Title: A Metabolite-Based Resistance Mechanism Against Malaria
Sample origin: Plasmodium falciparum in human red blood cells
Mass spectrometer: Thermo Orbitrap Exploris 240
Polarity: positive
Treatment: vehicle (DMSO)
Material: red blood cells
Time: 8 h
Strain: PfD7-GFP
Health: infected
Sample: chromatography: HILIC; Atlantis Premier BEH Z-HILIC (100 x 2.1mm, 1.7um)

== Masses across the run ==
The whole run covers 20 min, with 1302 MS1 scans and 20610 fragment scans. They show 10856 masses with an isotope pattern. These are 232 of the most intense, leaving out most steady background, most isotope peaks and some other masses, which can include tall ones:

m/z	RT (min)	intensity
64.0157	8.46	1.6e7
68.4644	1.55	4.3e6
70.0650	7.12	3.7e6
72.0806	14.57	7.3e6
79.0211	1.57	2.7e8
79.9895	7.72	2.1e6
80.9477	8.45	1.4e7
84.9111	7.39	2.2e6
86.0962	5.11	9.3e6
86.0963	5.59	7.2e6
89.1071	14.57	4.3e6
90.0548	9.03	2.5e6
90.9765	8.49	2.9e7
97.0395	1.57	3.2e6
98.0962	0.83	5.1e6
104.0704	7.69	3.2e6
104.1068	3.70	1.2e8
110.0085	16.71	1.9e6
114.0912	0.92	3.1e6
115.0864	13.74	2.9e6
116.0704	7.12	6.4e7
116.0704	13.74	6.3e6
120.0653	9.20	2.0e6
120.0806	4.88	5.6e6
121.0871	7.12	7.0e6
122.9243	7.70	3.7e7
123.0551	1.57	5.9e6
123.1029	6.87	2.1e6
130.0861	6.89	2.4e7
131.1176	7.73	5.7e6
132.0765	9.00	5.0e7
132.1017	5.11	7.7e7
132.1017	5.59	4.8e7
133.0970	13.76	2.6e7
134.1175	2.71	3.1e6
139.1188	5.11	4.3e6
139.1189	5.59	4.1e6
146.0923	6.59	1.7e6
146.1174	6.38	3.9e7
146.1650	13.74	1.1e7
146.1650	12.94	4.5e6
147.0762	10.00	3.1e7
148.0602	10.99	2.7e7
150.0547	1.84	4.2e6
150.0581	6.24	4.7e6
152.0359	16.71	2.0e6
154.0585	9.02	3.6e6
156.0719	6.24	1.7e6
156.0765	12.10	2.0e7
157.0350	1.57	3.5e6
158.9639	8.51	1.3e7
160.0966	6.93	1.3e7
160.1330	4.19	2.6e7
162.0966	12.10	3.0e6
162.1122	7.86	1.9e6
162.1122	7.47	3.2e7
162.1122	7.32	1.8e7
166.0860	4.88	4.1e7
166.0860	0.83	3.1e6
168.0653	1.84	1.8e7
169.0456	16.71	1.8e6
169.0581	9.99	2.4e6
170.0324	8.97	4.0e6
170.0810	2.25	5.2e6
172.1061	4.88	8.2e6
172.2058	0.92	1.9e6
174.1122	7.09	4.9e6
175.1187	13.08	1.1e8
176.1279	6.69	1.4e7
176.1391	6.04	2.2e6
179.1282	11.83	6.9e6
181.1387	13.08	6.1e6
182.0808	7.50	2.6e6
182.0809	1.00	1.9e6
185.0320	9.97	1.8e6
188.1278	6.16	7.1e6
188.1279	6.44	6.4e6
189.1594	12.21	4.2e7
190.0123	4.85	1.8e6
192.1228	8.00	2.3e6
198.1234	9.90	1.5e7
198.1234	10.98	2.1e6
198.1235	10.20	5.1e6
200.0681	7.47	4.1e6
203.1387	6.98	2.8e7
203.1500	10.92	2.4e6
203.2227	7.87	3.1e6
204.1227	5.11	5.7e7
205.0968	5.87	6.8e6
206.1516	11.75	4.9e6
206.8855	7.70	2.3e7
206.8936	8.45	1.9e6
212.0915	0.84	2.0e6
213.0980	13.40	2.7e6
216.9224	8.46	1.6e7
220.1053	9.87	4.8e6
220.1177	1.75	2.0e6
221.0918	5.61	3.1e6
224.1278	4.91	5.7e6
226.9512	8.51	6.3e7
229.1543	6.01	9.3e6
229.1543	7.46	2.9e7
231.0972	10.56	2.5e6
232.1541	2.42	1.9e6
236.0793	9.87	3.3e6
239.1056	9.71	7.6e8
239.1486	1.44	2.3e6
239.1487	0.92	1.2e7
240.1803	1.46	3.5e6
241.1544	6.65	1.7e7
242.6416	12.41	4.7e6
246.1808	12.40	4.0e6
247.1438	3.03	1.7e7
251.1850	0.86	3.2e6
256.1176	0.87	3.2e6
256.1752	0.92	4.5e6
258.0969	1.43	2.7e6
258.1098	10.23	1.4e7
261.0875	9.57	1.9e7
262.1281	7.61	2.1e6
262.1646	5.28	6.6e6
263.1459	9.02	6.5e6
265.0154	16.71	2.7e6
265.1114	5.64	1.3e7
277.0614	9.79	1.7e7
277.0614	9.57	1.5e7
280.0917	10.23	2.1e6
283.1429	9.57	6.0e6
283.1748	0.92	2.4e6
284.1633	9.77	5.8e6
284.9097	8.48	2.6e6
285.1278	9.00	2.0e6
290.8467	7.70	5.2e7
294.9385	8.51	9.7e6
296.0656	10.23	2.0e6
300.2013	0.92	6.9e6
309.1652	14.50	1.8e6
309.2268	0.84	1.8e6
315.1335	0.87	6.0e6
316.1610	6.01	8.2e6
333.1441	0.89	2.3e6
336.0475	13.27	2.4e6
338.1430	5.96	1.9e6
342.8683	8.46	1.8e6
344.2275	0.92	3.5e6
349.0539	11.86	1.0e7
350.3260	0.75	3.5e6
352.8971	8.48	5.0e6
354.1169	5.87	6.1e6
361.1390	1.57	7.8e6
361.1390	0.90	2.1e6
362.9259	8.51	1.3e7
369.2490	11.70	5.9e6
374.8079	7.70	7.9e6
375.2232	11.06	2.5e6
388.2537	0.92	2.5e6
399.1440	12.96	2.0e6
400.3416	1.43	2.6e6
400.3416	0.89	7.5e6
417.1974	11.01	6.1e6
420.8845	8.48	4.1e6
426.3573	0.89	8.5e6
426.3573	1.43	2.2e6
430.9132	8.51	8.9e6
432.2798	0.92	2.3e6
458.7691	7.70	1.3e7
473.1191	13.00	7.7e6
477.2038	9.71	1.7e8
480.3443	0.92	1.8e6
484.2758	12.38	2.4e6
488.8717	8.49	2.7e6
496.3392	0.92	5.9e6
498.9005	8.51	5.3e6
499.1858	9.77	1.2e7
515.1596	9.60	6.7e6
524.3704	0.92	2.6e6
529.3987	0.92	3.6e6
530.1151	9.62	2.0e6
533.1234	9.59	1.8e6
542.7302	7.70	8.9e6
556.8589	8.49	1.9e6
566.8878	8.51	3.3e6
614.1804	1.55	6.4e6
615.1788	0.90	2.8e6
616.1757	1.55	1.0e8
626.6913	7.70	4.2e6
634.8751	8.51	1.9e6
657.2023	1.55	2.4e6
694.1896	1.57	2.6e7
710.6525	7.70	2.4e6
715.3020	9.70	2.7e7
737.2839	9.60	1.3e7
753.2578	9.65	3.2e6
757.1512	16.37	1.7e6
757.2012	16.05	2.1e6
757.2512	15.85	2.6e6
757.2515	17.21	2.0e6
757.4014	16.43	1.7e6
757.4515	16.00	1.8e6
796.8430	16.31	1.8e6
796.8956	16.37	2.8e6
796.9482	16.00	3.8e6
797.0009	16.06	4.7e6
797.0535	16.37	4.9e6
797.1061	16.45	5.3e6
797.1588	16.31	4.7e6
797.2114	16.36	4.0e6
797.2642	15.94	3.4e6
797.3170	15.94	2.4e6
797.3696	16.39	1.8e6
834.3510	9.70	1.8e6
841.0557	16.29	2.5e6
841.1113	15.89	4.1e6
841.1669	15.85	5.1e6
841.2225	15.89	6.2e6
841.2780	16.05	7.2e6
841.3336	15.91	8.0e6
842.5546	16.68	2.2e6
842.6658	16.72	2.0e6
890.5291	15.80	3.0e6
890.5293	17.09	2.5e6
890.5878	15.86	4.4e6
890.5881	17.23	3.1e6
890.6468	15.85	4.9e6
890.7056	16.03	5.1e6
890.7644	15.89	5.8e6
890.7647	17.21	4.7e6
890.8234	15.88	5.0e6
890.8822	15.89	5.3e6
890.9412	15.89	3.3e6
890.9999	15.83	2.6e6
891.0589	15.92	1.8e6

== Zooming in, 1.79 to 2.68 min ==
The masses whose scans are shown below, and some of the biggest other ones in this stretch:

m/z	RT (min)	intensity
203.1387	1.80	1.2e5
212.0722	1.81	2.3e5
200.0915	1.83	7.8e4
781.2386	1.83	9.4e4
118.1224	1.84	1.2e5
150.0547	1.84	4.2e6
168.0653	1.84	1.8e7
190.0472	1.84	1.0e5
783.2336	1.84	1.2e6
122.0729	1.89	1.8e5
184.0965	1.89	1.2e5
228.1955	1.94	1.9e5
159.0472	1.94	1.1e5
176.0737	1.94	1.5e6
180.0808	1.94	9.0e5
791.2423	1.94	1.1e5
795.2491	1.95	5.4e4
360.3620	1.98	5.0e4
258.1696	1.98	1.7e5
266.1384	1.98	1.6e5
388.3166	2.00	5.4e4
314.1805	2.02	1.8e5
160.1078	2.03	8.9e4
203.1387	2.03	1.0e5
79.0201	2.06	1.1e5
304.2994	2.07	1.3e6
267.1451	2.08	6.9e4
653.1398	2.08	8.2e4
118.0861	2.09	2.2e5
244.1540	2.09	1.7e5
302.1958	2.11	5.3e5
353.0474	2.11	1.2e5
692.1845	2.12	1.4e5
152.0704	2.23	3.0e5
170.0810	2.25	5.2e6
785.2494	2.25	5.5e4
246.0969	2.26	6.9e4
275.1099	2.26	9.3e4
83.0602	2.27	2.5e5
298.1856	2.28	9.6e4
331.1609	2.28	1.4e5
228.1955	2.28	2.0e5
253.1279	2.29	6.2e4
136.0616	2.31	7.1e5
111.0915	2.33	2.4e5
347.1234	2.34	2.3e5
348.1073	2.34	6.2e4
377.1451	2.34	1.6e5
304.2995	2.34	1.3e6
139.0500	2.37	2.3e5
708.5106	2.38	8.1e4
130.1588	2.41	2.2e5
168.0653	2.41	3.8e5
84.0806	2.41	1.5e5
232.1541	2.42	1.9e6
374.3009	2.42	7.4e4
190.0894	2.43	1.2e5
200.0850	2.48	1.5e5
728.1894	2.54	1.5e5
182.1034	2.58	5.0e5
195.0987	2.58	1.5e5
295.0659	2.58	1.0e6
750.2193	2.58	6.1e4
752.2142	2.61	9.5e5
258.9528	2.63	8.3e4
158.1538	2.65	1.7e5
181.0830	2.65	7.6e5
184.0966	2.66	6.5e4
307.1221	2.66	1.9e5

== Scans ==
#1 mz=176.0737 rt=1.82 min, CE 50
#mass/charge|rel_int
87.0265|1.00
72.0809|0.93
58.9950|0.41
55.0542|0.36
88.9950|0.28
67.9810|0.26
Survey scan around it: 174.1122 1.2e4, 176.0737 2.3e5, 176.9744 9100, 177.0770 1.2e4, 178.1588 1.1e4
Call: Likely formula C7H13NO2S ([M+H]+, ion C7H14NO2S+).
Candidates for C7H13NO2S [M+H]+, with the chance of each:
- 2-propyl-1,3-thiazolidine-4-carboxylic acid, CCCC1NC(C(=O)O)CS1, p=0.14
- 2-propan-2-yl-1,3-thiazolidine-4-carboxylic acid, CC(C)C1NC(C(=O)O)CS1, p=0.08
- not listed, p=0.78

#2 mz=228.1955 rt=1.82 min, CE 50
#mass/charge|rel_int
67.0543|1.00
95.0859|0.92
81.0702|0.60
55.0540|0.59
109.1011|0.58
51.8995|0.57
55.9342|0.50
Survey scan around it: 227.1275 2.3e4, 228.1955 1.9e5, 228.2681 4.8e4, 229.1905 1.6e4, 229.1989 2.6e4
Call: Composition C13H26NO2+; not identified further.

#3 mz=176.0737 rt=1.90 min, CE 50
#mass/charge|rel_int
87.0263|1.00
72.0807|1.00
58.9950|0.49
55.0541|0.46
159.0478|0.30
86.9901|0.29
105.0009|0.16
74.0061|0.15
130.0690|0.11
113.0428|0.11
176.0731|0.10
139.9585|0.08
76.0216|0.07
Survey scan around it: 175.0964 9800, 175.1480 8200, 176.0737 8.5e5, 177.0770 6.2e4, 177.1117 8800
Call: Likely formula C7H13NO2S ([M+H]+, ion C7H14NO2S+). Class: Carboxylic acids and derivatives.
Candidates for C7H13NO2S [M+H]+, with the chance of each:
- 2-propyl-1,3-thiazolidine-4-carboxylic acid, CCCC1NC(C(=O)O)CS1, p=0.42
- 2-propan-2-yl-1,3-thiazolidine-4-carboxylic acid, CC(C)C1NC(C(=O)O)CS1, p=0.15
- not listed, p=0.43

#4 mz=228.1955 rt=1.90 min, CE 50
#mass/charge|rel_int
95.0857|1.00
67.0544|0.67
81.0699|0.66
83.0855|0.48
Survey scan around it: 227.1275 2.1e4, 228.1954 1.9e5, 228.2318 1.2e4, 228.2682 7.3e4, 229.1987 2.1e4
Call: Composition C13H26NO2+; not identified further.

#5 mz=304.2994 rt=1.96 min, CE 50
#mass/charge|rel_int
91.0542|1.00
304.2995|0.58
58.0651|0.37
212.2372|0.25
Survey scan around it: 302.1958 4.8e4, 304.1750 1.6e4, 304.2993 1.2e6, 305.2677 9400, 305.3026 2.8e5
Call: Benzododecinium, CCCCCCCCCCCC[N+](C)(C)Cc1ccccc1 or a close isomer (C21H38N, [M]+).

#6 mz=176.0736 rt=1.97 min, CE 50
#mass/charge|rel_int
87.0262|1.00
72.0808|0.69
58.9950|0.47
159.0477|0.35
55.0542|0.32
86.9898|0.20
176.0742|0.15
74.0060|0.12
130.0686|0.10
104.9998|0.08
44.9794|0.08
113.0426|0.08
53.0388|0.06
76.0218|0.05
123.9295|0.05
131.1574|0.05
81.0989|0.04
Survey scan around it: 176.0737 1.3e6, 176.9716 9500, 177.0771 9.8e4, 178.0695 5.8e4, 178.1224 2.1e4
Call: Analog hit: S-allyl-L-cysteine | C=CCSCC(N)C(=O)O | [M+H]+ | delta +14.0157 | +CH2. 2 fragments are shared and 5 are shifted. So [M+H]+ of C7H13NO2S. The formula is firmer than the structure.

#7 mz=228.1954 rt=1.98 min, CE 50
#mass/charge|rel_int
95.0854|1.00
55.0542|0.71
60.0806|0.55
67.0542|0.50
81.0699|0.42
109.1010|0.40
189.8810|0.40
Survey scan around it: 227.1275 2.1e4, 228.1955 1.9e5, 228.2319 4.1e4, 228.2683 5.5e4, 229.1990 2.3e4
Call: Composition C13H26NO2+; not identified further.

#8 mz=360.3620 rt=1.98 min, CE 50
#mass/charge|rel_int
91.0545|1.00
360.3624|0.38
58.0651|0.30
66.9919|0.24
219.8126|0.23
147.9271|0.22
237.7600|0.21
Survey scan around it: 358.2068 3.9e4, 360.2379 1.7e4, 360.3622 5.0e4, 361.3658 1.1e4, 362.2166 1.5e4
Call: Composition C25H46N+; not identified further.

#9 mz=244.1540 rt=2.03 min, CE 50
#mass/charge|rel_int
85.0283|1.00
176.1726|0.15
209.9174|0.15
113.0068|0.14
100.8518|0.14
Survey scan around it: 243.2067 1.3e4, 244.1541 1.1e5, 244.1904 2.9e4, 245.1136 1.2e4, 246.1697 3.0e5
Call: Composition C12H22NO4+; not identified further.

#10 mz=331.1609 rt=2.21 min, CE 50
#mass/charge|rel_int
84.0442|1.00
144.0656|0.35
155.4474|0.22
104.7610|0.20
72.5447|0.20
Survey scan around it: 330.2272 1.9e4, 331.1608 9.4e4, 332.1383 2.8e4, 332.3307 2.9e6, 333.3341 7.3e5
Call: Ion formula probably C13H23N4O6+. This scan alone may not settle the call.

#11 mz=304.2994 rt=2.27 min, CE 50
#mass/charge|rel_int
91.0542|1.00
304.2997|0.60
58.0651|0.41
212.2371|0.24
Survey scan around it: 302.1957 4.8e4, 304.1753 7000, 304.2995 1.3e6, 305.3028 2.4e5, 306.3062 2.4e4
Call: Composition C21H38N+; not identified further.

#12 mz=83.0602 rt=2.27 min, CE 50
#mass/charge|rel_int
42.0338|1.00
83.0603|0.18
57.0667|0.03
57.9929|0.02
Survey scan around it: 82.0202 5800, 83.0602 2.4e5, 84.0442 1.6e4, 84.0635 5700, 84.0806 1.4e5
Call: Composition C4H7N2+; not identified further.

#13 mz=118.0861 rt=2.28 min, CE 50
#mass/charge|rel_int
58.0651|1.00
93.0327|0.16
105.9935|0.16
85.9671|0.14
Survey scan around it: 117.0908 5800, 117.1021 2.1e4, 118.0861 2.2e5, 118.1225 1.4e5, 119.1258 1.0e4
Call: Composition C5H12NO2+; not identified further.

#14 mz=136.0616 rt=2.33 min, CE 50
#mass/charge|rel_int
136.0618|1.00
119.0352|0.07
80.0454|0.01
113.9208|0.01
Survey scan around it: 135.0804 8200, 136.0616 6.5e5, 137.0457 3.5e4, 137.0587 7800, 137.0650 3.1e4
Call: Composition C5H6N5+; not identified further.

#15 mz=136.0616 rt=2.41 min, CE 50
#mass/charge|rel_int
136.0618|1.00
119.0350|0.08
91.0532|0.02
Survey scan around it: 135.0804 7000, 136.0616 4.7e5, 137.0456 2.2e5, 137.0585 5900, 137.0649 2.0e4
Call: Composition C5H6N5+; not identified further.

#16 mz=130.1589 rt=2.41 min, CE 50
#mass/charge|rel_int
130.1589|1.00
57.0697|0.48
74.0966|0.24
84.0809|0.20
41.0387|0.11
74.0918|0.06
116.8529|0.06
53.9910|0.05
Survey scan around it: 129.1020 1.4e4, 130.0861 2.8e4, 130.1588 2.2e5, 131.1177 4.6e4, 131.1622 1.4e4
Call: Composition C8H20N+; not identified further.

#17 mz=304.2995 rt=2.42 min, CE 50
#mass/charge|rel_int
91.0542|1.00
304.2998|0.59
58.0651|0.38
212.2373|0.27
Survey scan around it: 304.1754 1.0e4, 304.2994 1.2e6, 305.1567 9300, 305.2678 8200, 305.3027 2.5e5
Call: Benzododecinium, CCCCCCCCCCCC[N+](C)(C)Cc1ccccc1 or a close isomer (C21H38N, [M]+).

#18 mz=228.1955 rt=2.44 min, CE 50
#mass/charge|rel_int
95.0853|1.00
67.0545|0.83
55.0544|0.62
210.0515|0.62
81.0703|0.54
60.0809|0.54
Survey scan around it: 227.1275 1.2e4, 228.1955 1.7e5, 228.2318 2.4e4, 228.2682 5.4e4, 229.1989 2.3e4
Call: Composition C13H26NO2+; not identified further.

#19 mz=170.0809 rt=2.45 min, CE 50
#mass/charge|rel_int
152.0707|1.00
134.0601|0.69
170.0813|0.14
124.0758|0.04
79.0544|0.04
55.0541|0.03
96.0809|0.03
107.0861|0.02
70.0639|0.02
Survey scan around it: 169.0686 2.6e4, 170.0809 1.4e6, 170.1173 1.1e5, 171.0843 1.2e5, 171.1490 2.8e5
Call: Level 2: pyridoxine | C8H11NO3 | [M+H]+ | Cc1ncc(CO)c(CO)c1O

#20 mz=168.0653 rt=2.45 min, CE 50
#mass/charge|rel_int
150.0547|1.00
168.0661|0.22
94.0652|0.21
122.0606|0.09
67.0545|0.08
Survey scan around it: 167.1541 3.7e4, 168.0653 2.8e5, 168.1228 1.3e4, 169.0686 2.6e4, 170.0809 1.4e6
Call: Likely formula C8H9NO3 ([M+H]+, ion C8H10NO3+).
Candidates for C8H9NO3 [M+H]+, with the chance of each:
- Pyridoxal, Cc1ncc(CO)c(C=O)c1O, p=0.15
- not listed, p=0.85

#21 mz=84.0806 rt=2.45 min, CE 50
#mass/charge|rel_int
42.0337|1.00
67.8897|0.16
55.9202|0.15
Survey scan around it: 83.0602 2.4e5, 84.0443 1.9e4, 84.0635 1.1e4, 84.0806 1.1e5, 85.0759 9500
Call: Composition C5H10N+; not identified further. May be an in-source fragment.

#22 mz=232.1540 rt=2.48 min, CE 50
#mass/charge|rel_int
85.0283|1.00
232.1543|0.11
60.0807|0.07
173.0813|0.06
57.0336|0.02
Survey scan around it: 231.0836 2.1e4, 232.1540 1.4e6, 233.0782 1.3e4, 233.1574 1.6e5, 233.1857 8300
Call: [M+H]+ of CAR 4:0, C11H21NO4 (rule-based lipid annotation).

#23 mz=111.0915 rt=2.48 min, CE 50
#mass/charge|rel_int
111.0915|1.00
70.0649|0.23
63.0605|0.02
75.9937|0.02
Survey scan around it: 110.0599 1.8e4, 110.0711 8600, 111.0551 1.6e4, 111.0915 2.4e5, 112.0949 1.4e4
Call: Composition C6H11N2+; not identified further.

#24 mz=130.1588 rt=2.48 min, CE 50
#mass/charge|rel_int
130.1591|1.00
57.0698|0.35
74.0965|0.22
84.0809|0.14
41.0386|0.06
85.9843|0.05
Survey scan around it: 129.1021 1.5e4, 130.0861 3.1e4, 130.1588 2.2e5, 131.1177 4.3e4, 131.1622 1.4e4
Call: Composition C8H20N+; not identified further.

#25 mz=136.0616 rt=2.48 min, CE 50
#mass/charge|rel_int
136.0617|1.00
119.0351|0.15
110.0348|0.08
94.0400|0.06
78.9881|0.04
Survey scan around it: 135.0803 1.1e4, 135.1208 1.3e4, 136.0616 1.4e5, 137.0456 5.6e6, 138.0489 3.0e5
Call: Composition C5H6N5+; not identified further.

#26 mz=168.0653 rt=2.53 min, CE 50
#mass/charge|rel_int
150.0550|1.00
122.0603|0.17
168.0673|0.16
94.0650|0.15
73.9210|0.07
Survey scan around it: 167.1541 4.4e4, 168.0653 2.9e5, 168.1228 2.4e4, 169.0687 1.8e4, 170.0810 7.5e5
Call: Likely formula C8H9NO3 ([M+H]+, ion C8H10NO3+). Class: Pyridines and derivatives.
Candidates for C8H9NO3 [M+H]+, with the chance of each:
- Pyridoxal, Cc1ncc(CO)c(C=O)c1O, p=0.15
- not listed, p=0.85

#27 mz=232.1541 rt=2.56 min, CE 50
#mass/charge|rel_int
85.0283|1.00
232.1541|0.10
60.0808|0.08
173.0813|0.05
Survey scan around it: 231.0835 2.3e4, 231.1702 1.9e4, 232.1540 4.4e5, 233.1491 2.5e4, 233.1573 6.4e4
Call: Composition C11H22NO4+; not identified further.

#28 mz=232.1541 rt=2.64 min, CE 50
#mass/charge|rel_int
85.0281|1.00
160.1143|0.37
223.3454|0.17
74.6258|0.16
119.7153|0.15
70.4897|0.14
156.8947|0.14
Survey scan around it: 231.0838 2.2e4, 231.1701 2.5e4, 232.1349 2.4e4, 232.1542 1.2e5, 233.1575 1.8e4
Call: Composition C11H22NO4+; not identified further. Much of the strong signal is not assigned to this ion.

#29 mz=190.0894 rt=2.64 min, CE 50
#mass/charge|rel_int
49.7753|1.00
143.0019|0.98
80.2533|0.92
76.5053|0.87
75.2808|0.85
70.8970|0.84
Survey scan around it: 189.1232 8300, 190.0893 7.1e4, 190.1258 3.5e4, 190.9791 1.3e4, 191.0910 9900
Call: Ion formula probably C8H16NO2S+. This scan alone may not settle the call. Much of the strong signal is not assigned to this ion.

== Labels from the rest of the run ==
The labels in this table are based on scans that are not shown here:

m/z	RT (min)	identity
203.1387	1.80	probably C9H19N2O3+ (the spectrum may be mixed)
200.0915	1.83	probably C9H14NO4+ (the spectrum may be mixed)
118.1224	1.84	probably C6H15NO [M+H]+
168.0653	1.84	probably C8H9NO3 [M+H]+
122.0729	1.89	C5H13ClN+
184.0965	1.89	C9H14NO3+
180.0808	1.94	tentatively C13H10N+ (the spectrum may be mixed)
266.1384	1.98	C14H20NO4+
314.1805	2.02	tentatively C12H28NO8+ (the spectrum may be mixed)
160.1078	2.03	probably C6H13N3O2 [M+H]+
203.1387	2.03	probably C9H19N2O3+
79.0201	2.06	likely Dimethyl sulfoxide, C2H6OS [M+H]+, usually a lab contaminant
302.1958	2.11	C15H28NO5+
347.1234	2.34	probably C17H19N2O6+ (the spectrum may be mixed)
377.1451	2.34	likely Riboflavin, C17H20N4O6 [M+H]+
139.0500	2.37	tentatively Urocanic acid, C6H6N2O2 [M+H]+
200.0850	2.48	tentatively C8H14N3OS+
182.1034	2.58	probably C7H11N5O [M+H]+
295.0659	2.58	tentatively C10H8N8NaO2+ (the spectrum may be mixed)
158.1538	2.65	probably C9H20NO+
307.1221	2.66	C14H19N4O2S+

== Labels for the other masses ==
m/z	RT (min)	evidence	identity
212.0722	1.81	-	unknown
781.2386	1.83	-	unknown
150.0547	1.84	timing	probably [M+H-H2O]+ of the molecule that gives 168.0653 (C8H9NO3)
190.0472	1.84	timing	probably [M+Na]+ of the molecule that gives 168.0653 (C8H9NO3)
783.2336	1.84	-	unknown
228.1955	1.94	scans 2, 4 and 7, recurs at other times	C13H26NO2+ (perhaps background, or a peak's tail)
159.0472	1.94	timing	probably [M+H-NH3]+ of the molecule that gives 176.0737 (C7H13NO2S)
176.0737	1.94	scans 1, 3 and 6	probably C7H13NO2S [M+H]+
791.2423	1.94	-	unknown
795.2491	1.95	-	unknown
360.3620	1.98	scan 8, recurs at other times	C25H46N+ (perhaps background, or a peak's tail)
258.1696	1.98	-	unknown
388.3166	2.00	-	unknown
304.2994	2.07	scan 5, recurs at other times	Benzododecinium or an isomer, C21H38N [M]+, usually a lab contaminant (perhaps background, or a peak's tail)
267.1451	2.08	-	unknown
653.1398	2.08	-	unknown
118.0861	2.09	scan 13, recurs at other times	C5H12NO2+ (perhaps background, or a peak's tail)
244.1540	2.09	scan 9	C12H22NO4+
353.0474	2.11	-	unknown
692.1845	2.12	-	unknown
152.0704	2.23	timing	probably [M+H-H2O]+ of the molecule that gives 170.0810 (putatively pyridoxine)
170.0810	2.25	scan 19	putatively pyridoxine, C8H11NO3 [M+H]+
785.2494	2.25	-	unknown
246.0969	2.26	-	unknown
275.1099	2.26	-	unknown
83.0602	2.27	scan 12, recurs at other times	C4H7N2+ (perhaps background, or a peak's tail)
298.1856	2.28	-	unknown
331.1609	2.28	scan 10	tentatively C13H23N4O6+
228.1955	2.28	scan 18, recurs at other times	C13H26NO2+ (perhaps background, or a peak's tail)
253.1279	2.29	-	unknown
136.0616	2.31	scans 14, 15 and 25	C5H6N5+
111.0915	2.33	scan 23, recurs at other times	C6H11N2+ (perhaps background, or a peak's tail)
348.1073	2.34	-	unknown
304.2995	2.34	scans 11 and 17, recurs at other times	Benzododecinium or an isomer, C21H38N [M]+, usually a lab contaminant (perhaps background, or a peak's tail)
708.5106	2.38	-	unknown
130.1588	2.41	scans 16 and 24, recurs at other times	C8H20N+ (perhaps background, or a peak's tail)
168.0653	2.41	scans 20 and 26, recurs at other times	probably C8H9NO3 [M+H]+ (perhaps background, or a peak's tail)
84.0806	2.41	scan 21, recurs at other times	C5H10N+ (perhaps background, or a peak's tail)
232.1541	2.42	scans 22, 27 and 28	CAR 4:0, C11H21NO4 [M+H]+
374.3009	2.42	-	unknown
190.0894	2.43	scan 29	tentatively C8H16NO2S+ (the spectrum may be mixed)
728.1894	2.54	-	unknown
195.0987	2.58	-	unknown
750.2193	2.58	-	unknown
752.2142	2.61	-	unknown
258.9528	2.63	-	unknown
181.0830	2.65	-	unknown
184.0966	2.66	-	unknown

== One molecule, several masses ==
- At 1.84 min, 3 masses probably come from one molecule, C8H9NO3: 168.0653 [M+H]+, 190.0472 [M+Na]+ and 150.0547 [M+H-H2O]+.
- At 1.94 min, 2 masses probably come from one molecule, C7H13NO2S: 176.0737 [M+H]+ and 159.0472 [M+H-NH3]+.
- At 2.25 min, 2 masses probably come from one molecule, putatively pyridoxine (C8H11NO3): 170.0810 [M+H]+ and 152.0704 [M+H-H2O]+.